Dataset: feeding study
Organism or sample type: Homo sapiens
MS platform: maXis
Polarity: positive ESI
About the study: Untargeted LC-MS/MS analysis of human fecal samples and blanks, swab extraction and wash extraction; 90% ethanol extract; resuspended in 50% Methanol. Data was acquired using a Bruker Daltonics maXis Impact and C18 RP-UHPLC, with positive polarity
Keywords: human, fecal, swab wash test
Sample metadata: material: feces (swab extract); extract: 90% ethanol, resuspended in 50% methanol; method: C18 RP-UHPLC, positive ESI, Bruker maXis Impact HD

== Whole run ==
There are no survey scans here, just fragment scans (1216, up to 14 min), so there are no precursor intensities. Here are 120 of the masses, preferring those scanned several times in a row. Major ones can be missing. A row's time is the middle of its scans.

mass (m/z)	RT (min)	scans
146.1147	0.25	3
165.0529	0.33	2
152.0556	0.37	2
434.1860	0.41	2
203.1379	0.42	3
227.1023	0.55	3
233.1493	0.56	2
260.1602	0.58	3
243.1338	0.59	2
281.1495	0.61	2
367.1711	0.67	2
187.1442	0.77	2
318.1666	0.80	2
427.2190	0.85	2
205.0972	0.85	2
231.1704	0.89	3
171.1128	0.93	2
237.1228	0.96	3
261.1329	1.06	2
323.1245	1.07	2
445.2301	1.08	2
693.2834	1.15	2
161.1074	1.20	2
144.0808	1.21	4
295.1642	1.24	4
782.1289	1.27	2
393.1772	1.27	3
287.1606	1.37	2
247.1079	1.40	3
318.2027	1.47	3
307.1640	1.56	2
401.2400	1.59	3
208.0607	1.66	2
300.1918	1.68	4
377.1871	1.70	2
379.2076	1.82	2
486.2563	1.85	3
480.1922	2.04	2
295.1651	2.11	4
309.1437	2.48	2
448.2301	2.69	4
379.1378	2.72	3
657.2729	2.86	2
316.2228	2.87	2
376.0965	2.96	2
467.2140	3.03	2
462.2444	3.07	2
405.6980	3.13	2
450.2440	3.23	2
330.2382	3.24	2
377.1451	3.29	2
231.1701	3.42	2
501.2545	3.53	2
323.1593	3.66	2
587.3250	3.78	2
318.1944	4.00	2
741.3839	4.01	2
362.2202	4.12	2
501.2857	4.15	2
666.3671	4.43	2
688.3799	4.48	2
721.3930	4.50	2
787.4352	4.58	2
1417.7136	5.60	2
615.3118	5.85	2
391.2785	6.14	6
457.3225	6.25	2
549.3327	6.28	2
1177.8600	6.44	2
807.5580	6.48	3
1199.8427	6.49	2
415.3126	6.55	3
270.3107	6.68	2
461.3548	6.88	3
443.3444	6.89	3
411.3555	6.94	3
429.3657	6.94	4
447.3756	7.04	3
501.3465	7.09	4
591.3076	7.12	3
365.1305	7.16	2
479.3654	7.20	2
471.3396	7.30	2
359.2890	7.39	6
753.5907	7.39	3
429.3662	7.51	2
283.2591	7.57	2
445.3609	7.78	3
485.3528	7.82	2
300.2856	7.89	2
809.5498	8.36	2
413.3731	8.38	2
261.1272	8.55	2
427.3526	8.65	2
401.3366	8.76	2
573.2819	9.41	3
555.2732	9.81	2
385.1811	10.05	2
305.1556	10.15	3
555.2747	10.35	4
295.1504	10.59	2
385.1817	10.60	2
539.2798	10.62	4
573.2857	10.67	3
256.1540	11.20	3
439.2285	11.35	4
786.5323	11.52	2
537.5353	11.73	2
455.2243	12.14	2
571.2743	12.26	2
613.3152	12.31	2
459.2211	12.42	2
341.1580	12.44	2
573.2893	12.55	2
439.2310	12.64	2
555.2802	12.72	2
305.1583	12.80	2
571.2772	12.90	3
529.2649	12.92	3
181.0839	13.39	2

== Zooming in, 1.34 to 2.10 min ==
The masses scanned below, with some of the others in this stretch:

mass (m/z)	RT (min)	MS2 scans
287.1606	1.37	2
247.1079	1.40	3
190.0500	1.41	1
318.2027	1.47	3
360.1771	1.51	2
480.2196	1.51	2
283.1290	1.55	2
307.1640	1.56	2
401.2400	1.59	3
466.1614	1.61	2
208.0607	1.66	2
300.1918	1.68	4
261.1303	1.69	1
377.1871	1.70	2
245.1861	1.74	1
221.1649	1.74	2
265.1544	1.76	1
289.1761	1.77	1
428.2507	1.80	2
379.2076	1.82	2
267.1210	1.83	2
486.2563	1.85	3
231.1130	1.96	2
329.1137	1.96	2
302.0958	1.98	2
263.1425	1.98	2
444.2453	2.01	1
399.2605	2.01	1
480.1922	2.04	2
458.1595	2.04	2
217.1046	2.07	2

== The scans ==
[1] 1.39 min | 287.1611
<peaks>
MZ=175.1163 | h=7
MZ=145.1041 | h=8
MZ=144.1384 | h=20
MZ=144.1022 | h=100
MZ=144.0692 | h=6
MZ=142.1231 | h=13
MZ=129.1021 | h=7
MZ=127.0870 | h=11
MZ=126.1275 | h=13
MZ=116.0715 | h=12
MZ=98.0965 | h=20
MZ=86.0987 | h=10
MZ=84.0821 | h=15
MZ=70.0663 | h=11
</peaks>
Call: C13H23N2O5+; most likely C13H22N2O5 as [M+H]+. No structure assigned. A better scan would help confirm this.
Annotated peaks:
  70.0663: C4H8N+
  98.0965: C6H12N+
  116.0715: C5H10NO2+
  126.1275: C8H16N+
  127.0870: C6H11N2O+
  129.1021: C6H13N2O+
  142.1231: C8H16NO+
  144.1022: C7H14NO2+
  144.1384: C8H18NO+

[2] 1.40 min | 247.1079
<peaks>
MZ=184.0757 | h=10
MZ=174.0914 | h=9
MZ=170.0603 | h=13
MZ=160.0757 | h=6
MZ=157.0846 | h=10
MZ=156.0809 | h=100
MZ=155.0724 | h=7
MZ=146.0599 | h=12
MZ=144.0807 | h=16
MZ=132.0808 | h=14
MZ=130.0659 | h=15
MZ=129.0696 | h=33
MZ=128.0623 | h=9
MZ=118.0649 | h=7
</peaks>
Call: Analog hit: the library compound | COC(=O)C1(C)NCCc2c1[nH]c1ccccc21 | [M+H]+ | delta +1.9793 | +O -CH2. So [M+H]+ of C13H14N2O3. The formula is firmer than the structure.
Annotated peaks:
  118.0649: C8H8N+
  129.0696: C10H9+
  130.0659: C9H8N+
  144.0807: C10H10N+
  146.0599: C9H8NO+
  156.0809: C11H10N+ (loss of C2H5NO3)
  160.0757: C10H10NO+ (loss of C3H5NO2)
  170.0603: C11H8NO+ (loss of C2H7NO2)
  184.0757: C12H10NO+ (loss of CH5NO2)

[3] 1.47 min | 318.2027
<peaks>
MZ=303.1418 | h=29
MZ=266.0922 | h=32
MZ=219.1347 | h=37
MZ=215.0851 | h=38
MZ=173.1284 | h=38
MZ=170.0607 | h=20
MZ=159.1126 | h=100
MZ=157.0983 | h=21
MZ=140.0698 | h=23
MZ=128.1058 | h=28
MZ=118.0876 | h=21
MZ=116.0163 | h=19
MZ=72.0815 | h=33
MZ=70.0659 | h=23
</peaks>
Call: C14H28N3O5+; most likely C14H27N3O5 as [M+H]+. No structure assigned. A better scan would help confirm this.
Candidates for C14H27N3O5 [M+H]+, with the chance of each:
  16% Ser-Ile-Val, CCC(C)C(NC(=O)C(N)CO)C(=O)NC(C(=O)O)C(C)C
  8% Ser-Val-Ile, CCC(C)C(NC(=O)C(NC(=O)C(N)CO)C(C)C)C(=O)O
  4% Leu-Ser-Val, CC(C)CC(N)C(=O)NC(CO)C(=O)NC(C(=O)O)C(C)C
  3% Ser-Leu-Val, CC(C)CC(NC(=O)C(N)CO)C(=O)NC(C(=O)O)C(C)C
  3% Ser-Val-Leu, CC(C)CC(NC(=O)C(NC(=O)C(N)CO)C(C)C)C(=O)O
  66% none of these
Annotated peaks:
  70.0659: C4H8N+
  72.0815: C4H10N+
  128.1058: C7H14NO+
  140.0698: C7H10NO2+
  157.0983: C7H13N2O2+
  159.1126: C7H15N2O2+
  170.0607: C11H8NO+
  173.1284: C8H17N2O2+
  219.1347: C9H19N2O4+ (loss of C5H9NO)

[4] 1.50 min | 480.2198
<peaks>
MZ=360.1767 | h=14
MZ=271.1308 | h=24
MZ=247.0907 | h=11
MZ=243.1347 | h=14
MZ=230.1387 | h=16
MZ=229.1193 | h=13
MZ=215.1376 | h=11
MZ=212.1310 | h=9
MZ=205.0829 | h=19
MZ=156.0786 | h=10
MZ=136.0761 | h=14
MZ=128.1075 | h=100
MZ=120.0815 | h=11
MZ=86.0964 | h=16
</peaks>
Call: C19H34N3O11+; most likely C19H33N3O11 as [M+H]+. No structure assigned.
Annotated peaks:
  86.0964: C5H12N+
  120.0815: C8H10N+
  128.1075: C7H14NO+
  136.0761: C8H10NO+
  205.0829: C7H13N2O5+
  215.1376: C10H19N2O3+
  229.1193: C10H17N2O4+
  230.1387: C11H20NO4+
  243.1347: C11H19N2O4+
  247.0907: C9H15N2O6+
  360.1767: C15H26N3O7+

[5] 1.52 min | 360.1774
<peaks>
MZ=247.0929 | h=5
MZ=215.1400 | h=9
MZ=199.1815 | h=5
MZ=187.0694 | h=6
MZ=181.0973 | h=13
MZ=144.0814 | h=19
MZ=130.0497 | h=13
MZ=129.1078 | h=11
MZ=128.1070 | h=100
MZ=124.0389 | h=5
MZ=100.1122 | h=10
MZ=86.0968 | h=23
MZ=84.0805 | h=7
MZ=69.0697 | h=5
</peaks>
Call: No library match. No confident formula. By mass alone: 144.0814 C10H10N+, 130.0497 C5H8NO3+, 100.1122 C6H14N+, 86.0968 C5H12N+, 84.0805 C5H10N+.

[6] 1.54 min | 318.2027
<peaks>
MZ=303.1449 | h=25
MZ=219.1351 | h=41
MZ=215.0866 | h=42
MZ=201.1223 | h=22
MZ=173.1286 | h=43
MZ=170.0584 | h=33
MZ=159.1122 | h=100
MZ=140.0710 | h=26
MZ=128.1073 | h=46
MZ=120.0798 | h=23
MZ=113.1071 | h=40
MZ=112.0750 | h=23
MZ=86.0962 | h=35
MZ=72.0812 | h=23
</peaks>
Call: C14H28N3O5+; most likely C14H27N3O5 as [M+H]+. No structure assigned.
Candidates for C14H27N3O5 [M+H]+, with the chance of each:
  22% Ser-Ile-Val, CCC(C)C(NC(=O)C(N)CO)C(=O)NC(C(=O)O)C(C)C
  12% Ser-Val-Ile, CCC(C)C(NC(=O)C(NC(=O)C(N)CO)C(C)C)C(=O)O
  6% Leu-Ser-Val, CC(C)CC(N)C(=O)NC(CO)C(=O)NC(C(=O)O)C(C)C
  4% Ser-Leu-Val, CC(C)CC(NC(=O)C(N)CO)C(=O)NC(C(=O)O)C(C)C
  4% Ser-Val-Leu, CC(C)CC(NC(=O)C(NC(=O)C(N)CO)C(C)C)C(=O)O
  52% none of these
Annotated peaks:
  72.0812: C4H10N+
  86.0962: C5H12N+
  112.0750: C6H10NO+
  113.1071: C6H13N2+
  120.0798: C8H10N+
  128.1073: C7H14NO+
  140.0710: C7H10NO2+
  159.1122: C7H15N2O2+
  173.1286: C8H17N2O2+
  201.1223: C9H17N2O3+
  219.1351: C9H19N2O4+ (loss of C5H9NO)

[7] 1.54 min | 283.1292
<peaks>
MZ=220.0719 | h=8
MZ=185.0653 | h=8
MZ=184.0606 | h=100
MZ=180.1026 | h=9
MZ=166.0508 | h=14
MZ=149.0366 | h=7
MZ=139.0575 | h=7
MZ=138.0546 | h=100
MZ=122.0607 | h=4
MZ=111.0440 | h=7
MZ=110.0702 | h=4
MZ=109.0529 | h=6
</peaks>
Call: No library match. Candidate ion formulas, none certain: C13H19N2O5+ 0.89. If right, neutral C13H18N2O5, [M+H]+. Under C13H19N2O5+: fragments: 184.0606 C8H10NO4+, 180.1026 C10H14NO2+, 166.0508 C8H8NO3+, 138.0546 C7H8NO2+, 122.0607 C7H8NO+, 111.0440 C6H7O2+.

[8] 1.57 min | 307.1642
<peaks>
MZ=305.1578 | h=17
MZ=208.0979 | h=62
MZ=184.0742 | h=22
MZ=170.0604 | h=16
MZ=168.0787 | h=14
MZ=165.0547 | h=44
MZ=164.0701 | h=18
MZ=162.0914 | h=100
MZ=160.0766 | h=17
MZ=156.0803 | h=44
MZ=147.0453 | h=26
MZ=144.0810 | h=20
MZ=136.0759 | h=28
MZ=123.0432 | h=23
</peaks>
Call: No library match. Candidate ion formulas, none certain: C16H23N2O4+ 0.33. By mass alone: 156.0803 C11H10N+, 144.0810 C10H10N+.

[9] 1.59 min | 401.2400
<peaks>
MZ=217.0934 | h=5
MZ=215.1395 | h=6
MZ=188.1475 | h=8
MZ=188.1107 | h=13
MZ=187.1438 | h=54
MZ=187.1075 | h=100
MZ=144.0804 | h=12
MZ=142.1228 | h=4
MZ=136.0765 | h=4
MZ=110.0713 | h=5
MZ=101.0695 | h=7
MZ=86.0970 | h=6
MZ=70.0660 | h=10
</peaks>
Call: C18H33N4O6+; most likely C18H32N4O6 as [M+H]+. No structure assigned.
Annotated peaks:
  70.0660: C4H8N+
  86.0970: C5H12N+
  110.0713: C5H8N3+
  136.0765: C8H10NO+
  142.1228: C8H16NO+
  144.0804: C10H10N+
  187.1075: C8H15N2O3+
  187.1438: C9H19N2O2+
  215.1395: C10H19N2O3+
  217.0934: C7H13N4O4+

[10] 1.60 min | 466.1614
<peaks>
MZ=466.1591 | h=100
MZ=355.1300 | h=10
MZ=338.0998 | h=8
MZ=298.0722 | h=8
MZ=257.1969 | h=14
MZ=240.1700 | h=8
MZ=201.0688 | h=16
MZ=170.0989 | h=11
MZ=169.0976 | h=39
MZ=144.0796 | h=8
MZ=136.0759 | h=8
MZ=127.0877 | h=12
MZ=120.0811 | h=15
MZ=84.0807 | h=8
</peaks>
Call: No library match. Candidate ion formulas, none certain: C19H29N3NaO7S+ 0.24. By mass alone: 127.0877 C6H11N2O+, 120.0811 C8H10N+, 84.0807 C5H10N+. Often a marker: 120.0811 (phenylalanine immonium), 84.0807 (lysine or pipecolate immonium); isomers are possible.

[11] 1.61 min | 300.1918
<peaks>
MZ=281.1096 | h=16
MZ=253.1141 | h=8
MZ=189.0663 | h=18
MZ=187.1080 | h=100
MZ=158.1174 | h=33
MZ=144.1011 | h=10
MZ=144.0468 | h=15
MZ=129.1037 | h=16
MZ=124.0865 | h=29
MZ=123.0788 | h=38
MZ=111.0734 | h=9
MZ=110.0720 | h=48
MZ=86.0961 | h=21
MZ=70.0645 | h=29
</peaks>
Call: Ion formula probably C14H26N3O4+.
Candidates for C14H25N3O4 [M+H]+, with the chance of each:
  15% Ile-Pro-Ala, CCC(C)C(N)C(=O)N1CCCC1C(=O)NC(C)C(=O)O
  12% Leu-Ala-Pro, CC(C)CC(N)C(=O)NC(C)C(=O)N1CCCC1C(=O)O
  8% Ile-Ala-Pro, CCC(C)C(N)C(=O)NC(C)C(=O)N1CCCC1C(=O)O
  5% Leu-Pro-Ala, CC(C)CC(N)C(=O)N1CCCC1C(=O)NC(C)C(=O)O
  60% none of these
Annotated peaks:
  70.0645: C4H8N+
  86.0961: C5H12N+
  110.0720: C5H8N3+
  124.0865: C6H10N3+
  144.1011: C7H14NO2+
  158.1174: C8H16NO2+
  187.1080: C8H15N2O3+

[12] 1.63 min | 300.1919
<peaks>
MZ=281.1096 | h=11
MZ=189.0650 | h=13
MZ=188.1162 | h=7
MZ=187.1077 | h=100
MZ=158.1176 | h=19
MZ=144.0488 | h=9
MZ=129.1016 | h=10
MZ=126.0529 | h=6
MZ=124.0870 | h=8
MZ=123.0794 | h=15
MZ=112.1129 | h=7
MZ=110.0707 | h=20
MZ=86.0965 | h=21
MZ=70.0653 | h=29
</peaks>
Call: C14H26N3O4+; most likely C14H25N3O4 as [M+H]+. No structure assigned.
Candidates for C14H25N3O4 [M+H]+, with the chance of each:
  10% Ile-Pro-Ala, CCC(C)C(N)C(=O)N1CCCC1C(=O)NC(C)C(=O)O
  7% Leu-Pro-Ala, CC(C)CC(N)C(=O)N1CCCC1C(=O)NC(C)C(=O)O
  83% none of these
Annotated peaks:
  70.0653: C4H8N+
  86.0965: C5H12N+
  110.0707: C5H8N3+
  112.1129: C7H14N+
  123.0794: C8H11O+
  124.0870: C6H10N3+
  129.1016: C6H13N2O+
  158.1176: C8H16NO2+
  187.1077: C8H15N2O3+

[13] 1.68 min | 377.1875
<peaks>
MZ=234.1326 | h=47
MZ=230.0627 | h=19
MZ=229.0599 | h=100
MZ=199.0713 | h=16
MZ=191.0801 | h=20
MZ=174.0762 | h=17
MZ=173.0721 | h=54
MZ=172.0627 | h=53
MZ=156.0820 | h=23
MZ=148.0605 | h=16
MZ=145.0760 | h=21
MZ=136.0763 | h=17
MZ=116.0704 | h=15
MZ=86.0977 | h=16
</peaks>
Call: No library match. No confident formula. By mass alone: 136.0763 C8H10NO+, 116.0704 C5H10NO2+. Often a marker: 136.0763 (tyrosine immonium); isomers are possible.

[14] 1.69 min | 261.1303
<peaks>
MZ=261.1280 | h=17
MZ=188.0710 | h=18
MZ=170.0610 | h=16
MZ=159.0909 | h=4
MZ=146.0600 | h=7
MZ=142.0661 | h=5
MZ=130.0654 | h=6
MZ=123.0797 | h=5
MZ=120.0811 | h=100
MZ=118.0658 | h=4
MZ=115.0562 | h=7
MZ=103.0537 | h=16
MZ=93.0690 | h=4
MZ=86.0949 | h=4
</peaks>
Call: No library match. No confident formula. By mass alone: 103.0537 C8H7+.

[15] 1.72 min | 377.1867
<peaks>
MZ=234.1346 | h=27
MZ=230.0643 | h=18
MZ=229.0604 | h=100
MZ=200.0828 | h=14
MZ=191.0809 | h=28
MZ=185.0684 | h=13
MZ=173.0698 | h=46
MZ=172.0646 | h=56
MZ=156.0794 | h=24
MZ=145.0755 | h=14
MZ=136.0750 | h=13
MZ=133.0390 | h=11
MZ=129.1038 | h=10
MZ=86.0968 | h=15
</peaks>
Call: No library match. No confident formula. By mass alone: 86.0968 C5H12N+. Often a marker: 86.0968 (leucine or isoleucine immonium); isomers are possible.

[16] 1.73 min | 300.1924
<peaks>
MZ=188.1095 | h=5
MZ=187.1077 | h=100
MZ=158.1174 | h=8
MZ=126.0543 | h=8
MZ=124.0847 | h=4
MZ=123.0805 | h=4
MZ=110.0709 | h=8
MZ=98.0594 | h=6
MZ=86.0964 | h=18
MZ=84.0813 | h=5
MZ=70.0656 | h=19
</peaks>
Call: C14H26N3O4+; most likely C14H25N3O4 as [M+H]+. No structure assigned.
Candidates for C14H25N3O4 [M+H]+, with the chance of each:
  16% Ile-Pro-Ala, CCC(C)C(N)C(=O)N1CCCC1C(=O)NC(C)C(=O)O
  11% Leu-Pro-Ala, CC(C)CC(N)C(=O)N1CCCC1C(=O)NC(C)C(=O)O
  73% none of these
Annotated peaks:
  70.0656: C4H8N+
  84.0813: C5H10N+
  86.0964: C5H12N+
  98.0594: C5H8NO+
  110.0709: C5H8N3+
  123.0805: C8H11O+
  126.0543: C6H8NO2+
  158.1174: C8H16NO2+
  187.1077: C8H15N2O3+

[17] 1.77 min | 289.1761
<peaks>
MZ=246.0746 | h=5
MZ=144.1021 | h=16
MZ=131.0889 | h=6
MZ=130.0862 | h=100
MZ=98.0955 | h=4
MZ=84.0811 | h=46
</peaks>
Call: C13H25N2O5+; most likely C13H24N2O5 as [M+H]+. No structure assigned.
Annotated peaks:
  84.0811: C5H10N+
  98.0955: C6H12N+
  130.0862: C6H12NO2+
  144.1021: C7H14NO2+

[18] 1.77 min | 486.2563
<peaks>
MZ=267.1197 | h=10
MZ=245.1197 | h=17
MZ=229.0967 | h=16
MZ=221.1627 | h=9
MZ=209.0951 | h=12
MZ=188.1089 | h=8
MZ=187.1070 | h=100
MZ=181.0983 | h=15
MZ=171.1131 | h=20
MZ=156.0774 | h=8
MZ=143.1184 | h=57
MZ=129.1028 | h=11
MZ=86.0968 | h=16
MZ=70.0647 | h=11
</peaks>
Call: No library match. No confident formula. By mass alone: 143.1184 C7H15N2O+, 129.1028 C6H13N2O+, 86.0968 C5H12N+, 70.0647 C4H8N+. Often a marker: 86.0968 (leucine or isoleucine immonium); isomers are possible.

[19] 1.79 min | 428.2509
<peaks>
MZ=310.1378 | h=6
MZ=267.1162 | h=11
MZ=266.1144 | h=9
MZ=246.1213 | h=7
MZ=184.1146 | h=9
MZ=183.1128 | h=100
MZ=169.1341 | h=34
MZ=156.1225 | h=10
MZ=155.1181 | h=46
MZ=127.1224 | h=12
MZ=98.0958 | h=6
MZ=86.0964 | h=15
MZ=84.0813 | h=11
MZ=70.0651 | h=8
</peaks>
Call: C19H34N5O6+; most likely C19H33N5O6 as [M+H]+. No structure assigned.
Annotated peaks:
  70.0651: C4H8N+
  84.0813: C5H10N+
  86.0964: C5H12N+
  98.0958: C6H12N+
  127.1224: C7H15N2+
  155.1181: C8H15N2O+
  169.1341: C9H17N2O+
  183.1128: C9H15N2O2+
  266.1144: C12H16N3O4+
  310.1378: C14H20N3O5+

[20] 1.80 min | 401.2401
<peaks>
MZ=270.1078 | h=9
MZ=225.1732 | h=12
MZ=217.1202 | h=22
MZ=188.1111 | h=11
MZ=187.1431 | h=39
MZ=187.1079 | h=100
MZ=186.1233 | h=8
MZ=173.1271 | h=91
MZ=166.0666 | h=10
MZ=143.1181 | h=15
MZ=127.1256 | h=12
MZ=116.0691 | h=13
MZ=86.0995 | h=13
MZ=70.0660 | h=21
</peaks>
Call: C18H33N4O6+; most likely C18H32N4O6 as [M+H]+. No structure assigned. A better scan would help confirm this.
Annotated peaks:
  70.0660: C4H8N+
  143.1181: C7H15N2O+
  173.1271: C8H17N2O2+
  186.1233: C8H16N3O2+
  187.1079: C8H15N2O3+
  187.1431: C9H19N2O2+
  270.1078: C11H16N3O5+

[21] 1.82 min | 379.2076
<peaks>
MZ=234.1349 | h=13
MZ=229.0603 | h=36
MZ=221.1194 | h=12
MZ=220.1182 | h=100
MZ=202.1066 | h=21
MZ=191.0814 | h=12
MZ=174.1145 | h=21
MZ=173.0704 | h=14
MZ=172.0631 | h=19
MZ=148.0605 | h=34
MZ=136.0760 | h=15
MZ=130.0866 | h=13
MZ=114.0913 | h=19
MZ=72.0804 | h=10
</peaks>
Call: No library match. No confident formula. By mass alone: 72.0804 C4H10N+.

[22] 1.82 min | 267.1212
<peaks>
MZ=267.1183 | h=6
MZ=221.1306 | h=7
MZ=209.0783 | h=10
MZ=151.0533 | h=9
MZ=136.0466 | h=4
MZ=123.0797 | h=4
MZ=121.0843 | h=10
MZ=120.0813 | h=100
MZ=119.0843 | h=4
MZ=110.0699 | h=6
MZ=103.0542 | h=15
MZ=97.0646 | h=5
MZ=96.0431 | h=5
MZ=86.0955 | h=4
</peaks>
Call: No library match. No confident formula. By mass alone: 120.0813 C8H10N+, 103.0542 C8H7+. Often a marker: 120.0813 (phenylalanine immonium); isomers are possible.

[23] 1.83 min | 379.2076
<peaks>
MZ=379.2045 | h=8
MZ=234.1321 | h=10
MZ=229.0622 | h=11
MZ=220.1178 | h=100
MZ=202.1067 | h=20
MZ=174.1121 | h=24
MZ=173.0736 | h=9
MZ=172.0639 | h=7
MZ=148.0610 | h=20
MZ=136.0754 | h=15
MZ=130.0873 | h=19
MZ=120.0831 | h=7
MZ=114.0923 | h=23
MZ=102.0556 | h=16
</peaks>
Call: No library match. No confident formula. By mass alone: 130.0873 C6H12NO2+, 114.0923 C6H12NO+, 102.0556 C4H8NO2+.

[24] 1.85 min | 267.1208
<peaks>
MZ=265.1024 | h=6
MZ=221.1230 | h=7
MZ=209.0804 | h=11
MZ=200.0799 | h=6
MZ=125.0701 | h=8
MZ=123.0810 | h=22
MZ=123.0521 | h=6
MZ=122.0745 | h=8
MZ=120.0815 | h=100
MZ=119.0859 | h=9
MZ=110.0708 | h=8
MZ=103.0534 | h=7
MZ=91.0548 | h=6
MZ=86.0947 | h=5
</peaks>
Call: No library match. No confident formula. By mass alone: 123.0810 C8H11O+, 120.0815 C8H10N+, 91.0548 C7H7+. Often a marker: 120.0815 (phenylalanine immonium); isomers are possible.

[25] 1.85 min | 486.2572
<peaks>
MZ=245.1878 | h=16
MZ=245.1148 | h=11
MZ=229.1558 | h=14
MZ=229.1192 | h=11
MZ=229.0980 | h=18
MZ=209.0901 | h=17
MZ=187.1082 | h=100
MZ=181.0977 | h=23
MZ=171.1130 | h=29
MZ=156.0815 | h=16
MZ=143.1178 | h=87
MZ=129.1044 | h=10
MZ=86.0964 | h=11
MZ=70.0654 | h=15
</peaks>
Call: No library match. No confident formula. By mass alone: 156.0815 C11H10N+, 86.0964 C5H12N+, 70.0654 C4H8N+.

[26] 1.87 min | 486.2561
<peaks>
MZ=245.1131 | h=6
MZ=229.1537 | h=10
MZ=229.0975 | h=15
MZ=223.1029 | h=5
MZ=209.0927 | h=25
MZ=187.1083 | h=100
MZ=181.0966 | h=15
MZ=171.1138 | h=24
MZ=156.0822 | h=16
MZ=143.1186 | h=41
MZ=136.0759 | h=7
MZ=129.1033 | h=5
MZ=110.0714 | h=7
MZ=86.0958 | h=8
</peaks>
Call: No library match. No confident formula. By mass alone: 143.1186 C7H15N2O+, 86.0958 C5H12N+.

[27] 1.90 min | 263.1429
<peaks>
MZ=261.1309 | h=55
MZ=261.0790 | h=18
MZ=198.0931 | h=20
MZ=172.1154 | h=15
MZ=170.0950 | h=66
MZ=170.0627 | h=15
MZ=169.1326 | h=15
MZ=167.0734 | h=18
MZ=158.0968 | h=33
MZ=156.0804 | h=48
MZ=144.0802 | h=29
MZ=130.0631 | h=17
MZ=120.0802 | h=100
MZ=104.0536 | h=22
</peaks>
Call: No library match. No confident formula.

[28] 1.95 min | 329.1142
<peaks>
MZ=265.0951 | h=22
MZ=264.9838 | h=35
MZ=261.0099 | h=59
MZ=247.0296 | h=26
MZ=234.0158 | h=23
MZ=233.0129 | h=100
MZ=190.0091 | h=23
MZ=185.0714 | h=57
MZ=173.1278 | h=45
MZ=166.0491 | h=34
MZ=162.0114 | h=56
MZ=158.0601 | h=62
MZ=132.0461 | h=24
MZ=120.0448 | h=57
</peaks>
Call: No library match. No confident formula.

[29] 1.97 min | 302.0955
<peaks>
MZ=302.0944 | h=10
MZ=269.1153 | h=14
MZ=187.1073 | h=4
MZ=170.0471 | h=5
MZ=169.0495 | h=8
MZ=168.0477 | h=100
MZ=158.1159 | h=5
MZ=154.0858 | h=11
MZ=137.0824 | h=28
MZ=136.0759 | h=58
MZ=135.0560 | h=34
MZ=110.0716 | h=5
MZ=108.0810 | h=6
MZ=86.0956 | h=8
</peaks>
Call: [M+H]+ of C15H15N3O2S; best candidate, uncertain: Cc1c[nH]c(CSc2nc3ccc(O)cc3[nH]2)c(C)c1=O.
Candidates for C15H15N3O2S [M+H]+, with the chance of each:
  55% Cc1c[nH]c(CSc2nc3ccc(O)cc3[nH]2)c(C)c1=O
  4% COc1ccnc(CSc2nc3c(O)cccc3[nH]2)c1C (in silico)
  41% none of these
Annotated peaks:
  108.0810: C7H10N+
  110.0716: C5H8N3+
  135.0560: C7H7N2O+
  136.0759: C8H10NO+
  154.0858: C8H12NO2+
  168.0477: C8H10NOS+
  302.0944: C15H16N3O2S+ (precursor)

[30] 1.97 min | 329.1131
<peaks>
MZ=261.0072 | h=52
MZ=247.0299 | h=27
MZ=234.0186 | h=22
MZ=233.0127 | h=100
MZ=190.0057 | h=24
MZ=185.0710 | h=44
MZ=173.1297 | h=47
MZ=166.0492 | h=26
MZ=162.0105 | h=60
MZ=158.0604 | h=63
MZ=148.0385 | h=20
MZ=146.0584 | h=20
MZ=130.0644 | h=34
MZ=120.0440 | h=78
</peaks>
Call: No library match. No confident formula.

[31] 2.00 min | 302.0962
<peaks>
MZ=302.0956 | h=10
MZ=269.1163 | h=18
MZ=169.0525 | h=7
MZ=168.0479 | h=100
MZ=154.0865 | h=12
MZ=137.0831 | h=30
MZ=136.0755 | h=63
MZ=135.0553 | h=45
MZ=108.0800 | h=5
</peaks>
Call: [M+H]+ of C15H15N3O2S; best candidate, uncertain: Cc1c[nH]c(CSc2nc3ccc(O)cc3[nH]2)c(C)c1=O.
Candidates for C15H15N3O2S [M+H]+, with the chance of each:
  56% Cc1c[nH]c(CSc2nc3ccc(O)cc3[nH]2)c(C)c1=O
  4% COc1ccnc(CSc2nc3c(O)cccc3[nH]2)c1C (in silico)
  40% none of these
Annotated peaks:
  108.0800: C7H10N+
  135.0553: C7H7N2O+
  136.0755: C8H10NO+
  154.0865: C8H12NO2+
  168.0479: C8H10NOS+
  302.0956: C15H16N3O2S+ (precursor)

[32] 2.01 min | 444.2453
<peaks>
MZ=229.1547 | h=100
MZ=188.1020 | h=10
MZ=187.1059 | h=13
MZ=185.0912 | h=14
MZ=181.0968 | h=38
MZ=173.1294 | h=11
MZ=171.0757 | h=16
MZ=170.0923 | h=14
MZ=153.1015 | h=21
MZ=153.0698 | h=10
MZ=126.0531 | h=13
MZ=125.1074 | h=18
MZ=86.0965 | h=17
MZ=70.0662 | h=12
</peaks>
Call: Ion formula probably C19H34N5O7+.
Annotated peaks:
  70.0662: C4H8N+
  86.0965: C5H12N+
  125.1074: C7H13N2+
  153.0698: C12H9+
  153.1015: C8H13N2O+
  170.0923: C7H12N3O2+
  171.0757: C7H11N2O3+
  173.1294: C8H17N2O2+
  181.0968: C9H13N2O2+
  185.0912: C8H13N2O3+
  188.1020: C7H14N3O3+
  229.1547: C11H21N2O3+

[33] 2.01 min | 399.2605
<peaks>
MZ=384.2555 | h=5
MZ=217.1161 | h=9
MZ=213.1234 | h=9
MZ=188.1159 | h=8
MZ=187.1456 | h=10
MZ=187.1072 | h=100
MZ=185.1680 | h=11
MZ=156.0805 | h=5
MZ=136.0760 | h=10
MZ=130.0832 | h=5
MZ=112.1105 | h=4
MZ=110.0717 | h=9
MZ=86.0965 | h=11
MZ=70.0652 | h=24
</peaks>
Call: C19H35N4O5+; most likely C19H34N4O5 as [M+H]+. No structure assigned.
Candidates for C19H34N4O5 [M+H]+, with the chance of each:
  6% CC(C)CC(N)C(=O)NC(C(=O)N1CCCC1C(=O)NC(C)C(=O)O)C(C)C (in silico)
  4% CCC(C)C(N)C(=O)NC(C(=O)N1CCCC1C(=O)NC(C)C(=O)O)C(C)C (in silico)
  4% CCC(C)C(NC(=O)C(N)C(C)C)C(=O)N1CCCC1C(=O)NC(C)C(=O)O (in silico)
  86% none of these
Annotated peaks:
  70.0652: C4H8N+
  86.0965: C5H12N+
  110.0717: C5H8N3+
  136.0760: C8H10NO+
  156.0805: C11H10N+
  187.1072: C8H15N2O3+
  213.1234: C10H17N2O3+

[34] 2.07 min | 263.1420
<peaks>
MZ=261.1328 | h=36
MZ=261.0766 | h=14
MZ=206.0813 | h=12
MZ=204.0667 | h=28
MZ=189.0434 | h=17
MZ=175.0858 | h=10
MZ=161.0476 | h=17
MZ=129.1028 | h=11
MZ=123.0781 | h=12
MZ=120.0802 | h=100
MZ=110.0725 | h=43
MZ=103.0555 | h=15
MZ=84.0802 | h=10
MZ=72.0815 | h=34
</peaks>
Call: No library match. No confident formula. By mass alone: 129.1028 C6H13N2O+, 84.0802 C5H10N+, 72.0815 C4H10N+.

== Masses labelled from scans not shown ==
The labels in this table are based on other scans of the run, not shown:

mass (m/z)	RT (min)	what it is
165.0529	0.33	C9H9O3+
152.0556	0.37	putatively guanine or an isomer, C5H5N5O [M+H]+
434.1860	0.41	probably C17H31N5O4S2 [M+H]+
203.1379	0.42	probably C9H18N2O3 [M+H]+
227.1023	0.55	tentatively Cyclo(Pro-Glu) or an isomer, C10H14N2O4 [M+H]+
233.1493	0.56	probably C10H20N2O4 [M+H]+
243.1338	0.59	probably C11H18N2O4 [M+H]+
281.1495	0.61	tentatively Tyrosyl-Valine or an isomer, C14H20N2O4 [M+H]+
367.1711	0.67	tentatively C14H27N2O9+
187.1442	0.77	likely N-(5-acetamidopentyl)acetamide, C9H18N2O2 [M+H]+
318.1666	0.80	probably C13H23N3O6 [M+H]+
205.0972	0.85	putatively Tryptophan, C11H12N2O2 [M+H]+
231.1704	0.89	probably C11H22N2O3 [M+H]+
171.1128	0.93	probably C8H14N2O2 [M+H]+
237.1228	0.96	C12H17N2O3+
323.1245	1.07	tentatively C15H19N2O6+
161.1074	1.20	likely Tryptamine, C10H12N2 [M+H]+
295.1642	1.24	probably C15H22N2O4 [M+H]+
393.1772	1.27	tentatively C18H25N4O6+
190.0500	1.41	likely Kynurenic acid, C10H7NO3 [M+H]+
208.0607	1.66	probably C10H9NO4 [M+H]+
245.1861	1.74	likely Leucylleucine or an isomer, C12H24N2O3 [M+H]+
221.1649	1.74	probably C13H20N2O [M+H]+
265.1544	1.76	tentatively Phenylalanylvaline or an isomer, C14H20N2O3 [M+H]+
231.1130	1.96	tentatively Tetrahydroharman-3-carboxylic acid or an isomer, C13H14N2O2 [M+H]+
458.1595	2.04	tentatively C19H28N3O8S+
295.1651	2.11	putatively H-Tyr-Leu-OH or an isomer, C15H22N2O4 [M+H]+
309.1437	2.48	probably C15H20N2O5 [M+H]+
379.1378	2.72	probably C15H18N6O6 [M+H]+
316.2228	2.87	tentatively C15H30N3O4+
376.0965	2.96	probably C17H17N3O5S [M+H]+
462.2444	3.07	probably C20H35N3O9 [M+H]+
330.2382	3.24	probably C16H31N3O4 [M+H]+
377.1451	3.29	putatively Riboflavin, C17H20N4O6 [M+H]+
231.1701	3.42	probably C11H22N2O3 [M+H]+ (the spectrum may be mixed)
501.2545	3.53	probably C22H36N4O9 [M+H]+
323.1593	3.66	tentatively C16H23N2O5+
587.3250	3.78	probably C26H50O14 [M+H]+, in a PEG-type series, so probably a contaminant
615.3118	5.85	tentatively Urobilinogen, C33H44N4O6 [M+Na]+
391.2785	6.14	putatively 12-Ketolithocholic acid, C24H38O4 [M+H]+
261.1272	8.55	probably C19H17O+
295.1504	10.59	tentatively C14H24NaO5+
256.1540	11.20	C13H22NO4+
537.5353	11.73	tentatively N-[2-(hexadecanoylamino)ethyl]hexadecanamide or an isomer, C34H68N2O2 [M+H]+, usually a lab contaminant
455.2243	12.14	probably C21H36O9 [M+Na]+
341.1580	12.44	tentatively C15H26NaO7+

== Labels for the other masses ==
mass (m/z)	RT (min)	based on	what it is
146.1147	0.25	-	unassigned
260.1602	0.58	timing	probably [M+NH4]+ of the molecule that gives 243.1338 (C11H18N2O4)
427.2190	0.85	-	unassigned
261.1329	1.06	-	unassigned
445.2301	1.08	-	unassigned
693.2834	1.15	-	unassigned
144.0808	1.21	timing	probably [M+H-NH3]+ of the molecule that gives 161.1074 (likely Tryptamine)
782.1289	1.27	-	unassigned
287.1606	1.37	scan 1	probably C13H22N2O5 [M+H]+
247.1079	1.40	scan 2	probably C13H14N2O3 [M+H]+
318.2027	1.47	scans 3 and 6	probably C14H27N3O5 [M+H]+
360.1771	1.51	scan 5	unassigned
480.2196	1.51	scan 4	probably C19H33N3O11 [M+H]+
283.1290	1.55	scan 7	unassigned
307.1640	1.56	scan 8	unassigned
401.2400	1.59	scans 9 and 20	probably C18H32N4O6 [M+H]+
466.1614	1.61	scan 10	unassigned
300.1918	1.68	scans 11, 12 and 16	probably C14H25N3O4 [M+H]+
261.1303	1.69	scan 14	unassigned
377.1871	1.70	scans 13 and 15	unassigned
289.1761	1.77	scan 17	probably C13H24N2O5 [M+H]+
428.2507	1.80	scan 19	probably C19H33N5O6 [M+H]+
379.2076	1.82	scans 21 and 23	unassigned
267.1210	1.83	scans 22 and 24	unassigned
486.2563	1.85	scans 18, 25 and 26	unassigned
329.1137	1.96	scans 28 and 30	unassigned
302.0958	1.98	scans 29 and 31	tentatively Cc1c[nH]c(CSc2nc3ccc(O)cc3[nH]2)c(C)c1=O, C15H15N3O2S [M+H]+
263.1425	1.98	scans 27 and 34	unassigned
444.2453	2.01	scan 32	tentatively C19H34N5O7+
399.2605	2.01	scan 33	probably C19H34N4O5 [M+H]+
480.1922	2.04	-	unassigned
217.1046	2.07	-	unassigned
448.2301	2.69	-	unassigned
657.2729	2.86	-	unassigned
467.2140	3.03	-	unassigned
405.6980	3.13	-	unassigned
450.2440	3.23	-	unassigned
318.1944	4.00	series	likely a PEG-type polymer or detergent, one of a series with steps of C2H4O
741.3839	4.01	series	likely a PEG-type polymer or detergent, one of a series with steps of C2H4O
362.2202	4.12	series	likely a PEG-type polymer or detergent, one of a series with steps of C2H4O
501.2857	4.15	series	likely a PEG-type polymer or detergent, one of a series with steps of C2H4O
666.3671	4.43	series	likely a PEG-type polymer or detergent, one of a series with steps of C2H4O
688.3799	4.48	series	likely a PEG-type polymer or detergent, one of a series with steps of C2H4O
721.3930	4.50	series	likely a PEG-type polymer or detergent, one of a series with steps of C2H4O
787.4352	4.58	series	likely a PEG-type polymer or detergent, one of a series with steps of C2H4O
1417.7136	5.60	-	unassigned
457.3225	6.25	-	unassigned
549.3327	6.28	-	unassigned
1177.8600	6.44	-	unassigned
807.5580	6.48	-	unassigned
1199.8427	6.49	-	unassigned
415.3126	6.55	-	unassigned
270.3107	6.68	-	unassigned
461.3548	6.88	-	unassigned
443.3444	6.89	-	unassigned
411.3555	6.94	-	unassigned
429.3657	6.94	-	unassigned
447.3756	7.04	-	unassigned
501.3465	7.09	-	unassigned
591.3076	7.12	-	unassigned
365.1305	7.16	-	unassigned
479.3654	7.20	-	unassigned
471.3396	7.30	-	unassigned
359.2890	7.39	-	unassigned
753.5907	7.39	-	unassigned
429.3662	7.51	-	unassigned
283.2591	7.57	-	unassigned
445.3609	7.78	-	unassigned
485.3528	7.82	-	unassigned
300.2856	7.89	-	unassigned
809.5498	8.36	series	likely a PEG-type polymer or detergent, one of a series with steps of C2H4O
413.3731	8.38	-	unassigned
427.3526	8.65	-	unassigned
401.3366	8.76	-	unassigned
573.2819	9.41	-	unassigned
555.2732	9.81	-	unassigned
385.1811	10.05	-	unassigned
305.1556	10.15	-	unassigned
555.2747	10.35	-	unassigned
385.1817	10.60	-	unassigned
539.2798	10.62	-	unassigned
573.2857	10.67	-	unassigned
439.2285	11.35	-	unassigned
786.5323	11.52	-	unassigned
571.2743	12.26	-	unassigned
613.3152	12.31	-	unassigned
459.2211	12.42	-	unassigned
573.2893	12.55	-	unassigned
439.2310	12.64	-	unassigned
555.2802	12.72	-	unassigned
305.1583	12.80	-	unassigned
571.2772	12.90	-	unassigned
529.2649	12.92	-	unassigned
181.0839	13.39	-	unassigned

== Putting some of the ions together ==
- At 0.59 min, 2 masses probably come from one molecule, C11H18N2O4: 243.1338 [M+H]+ and 260.1602 [M+NH4]+.
- At 1.20 min, 2 masses probably come from one molecule, likely Tryptamine (C10H12N2): 161.1074 [M+H]+ and 144.0808 [M+H-NH3]+.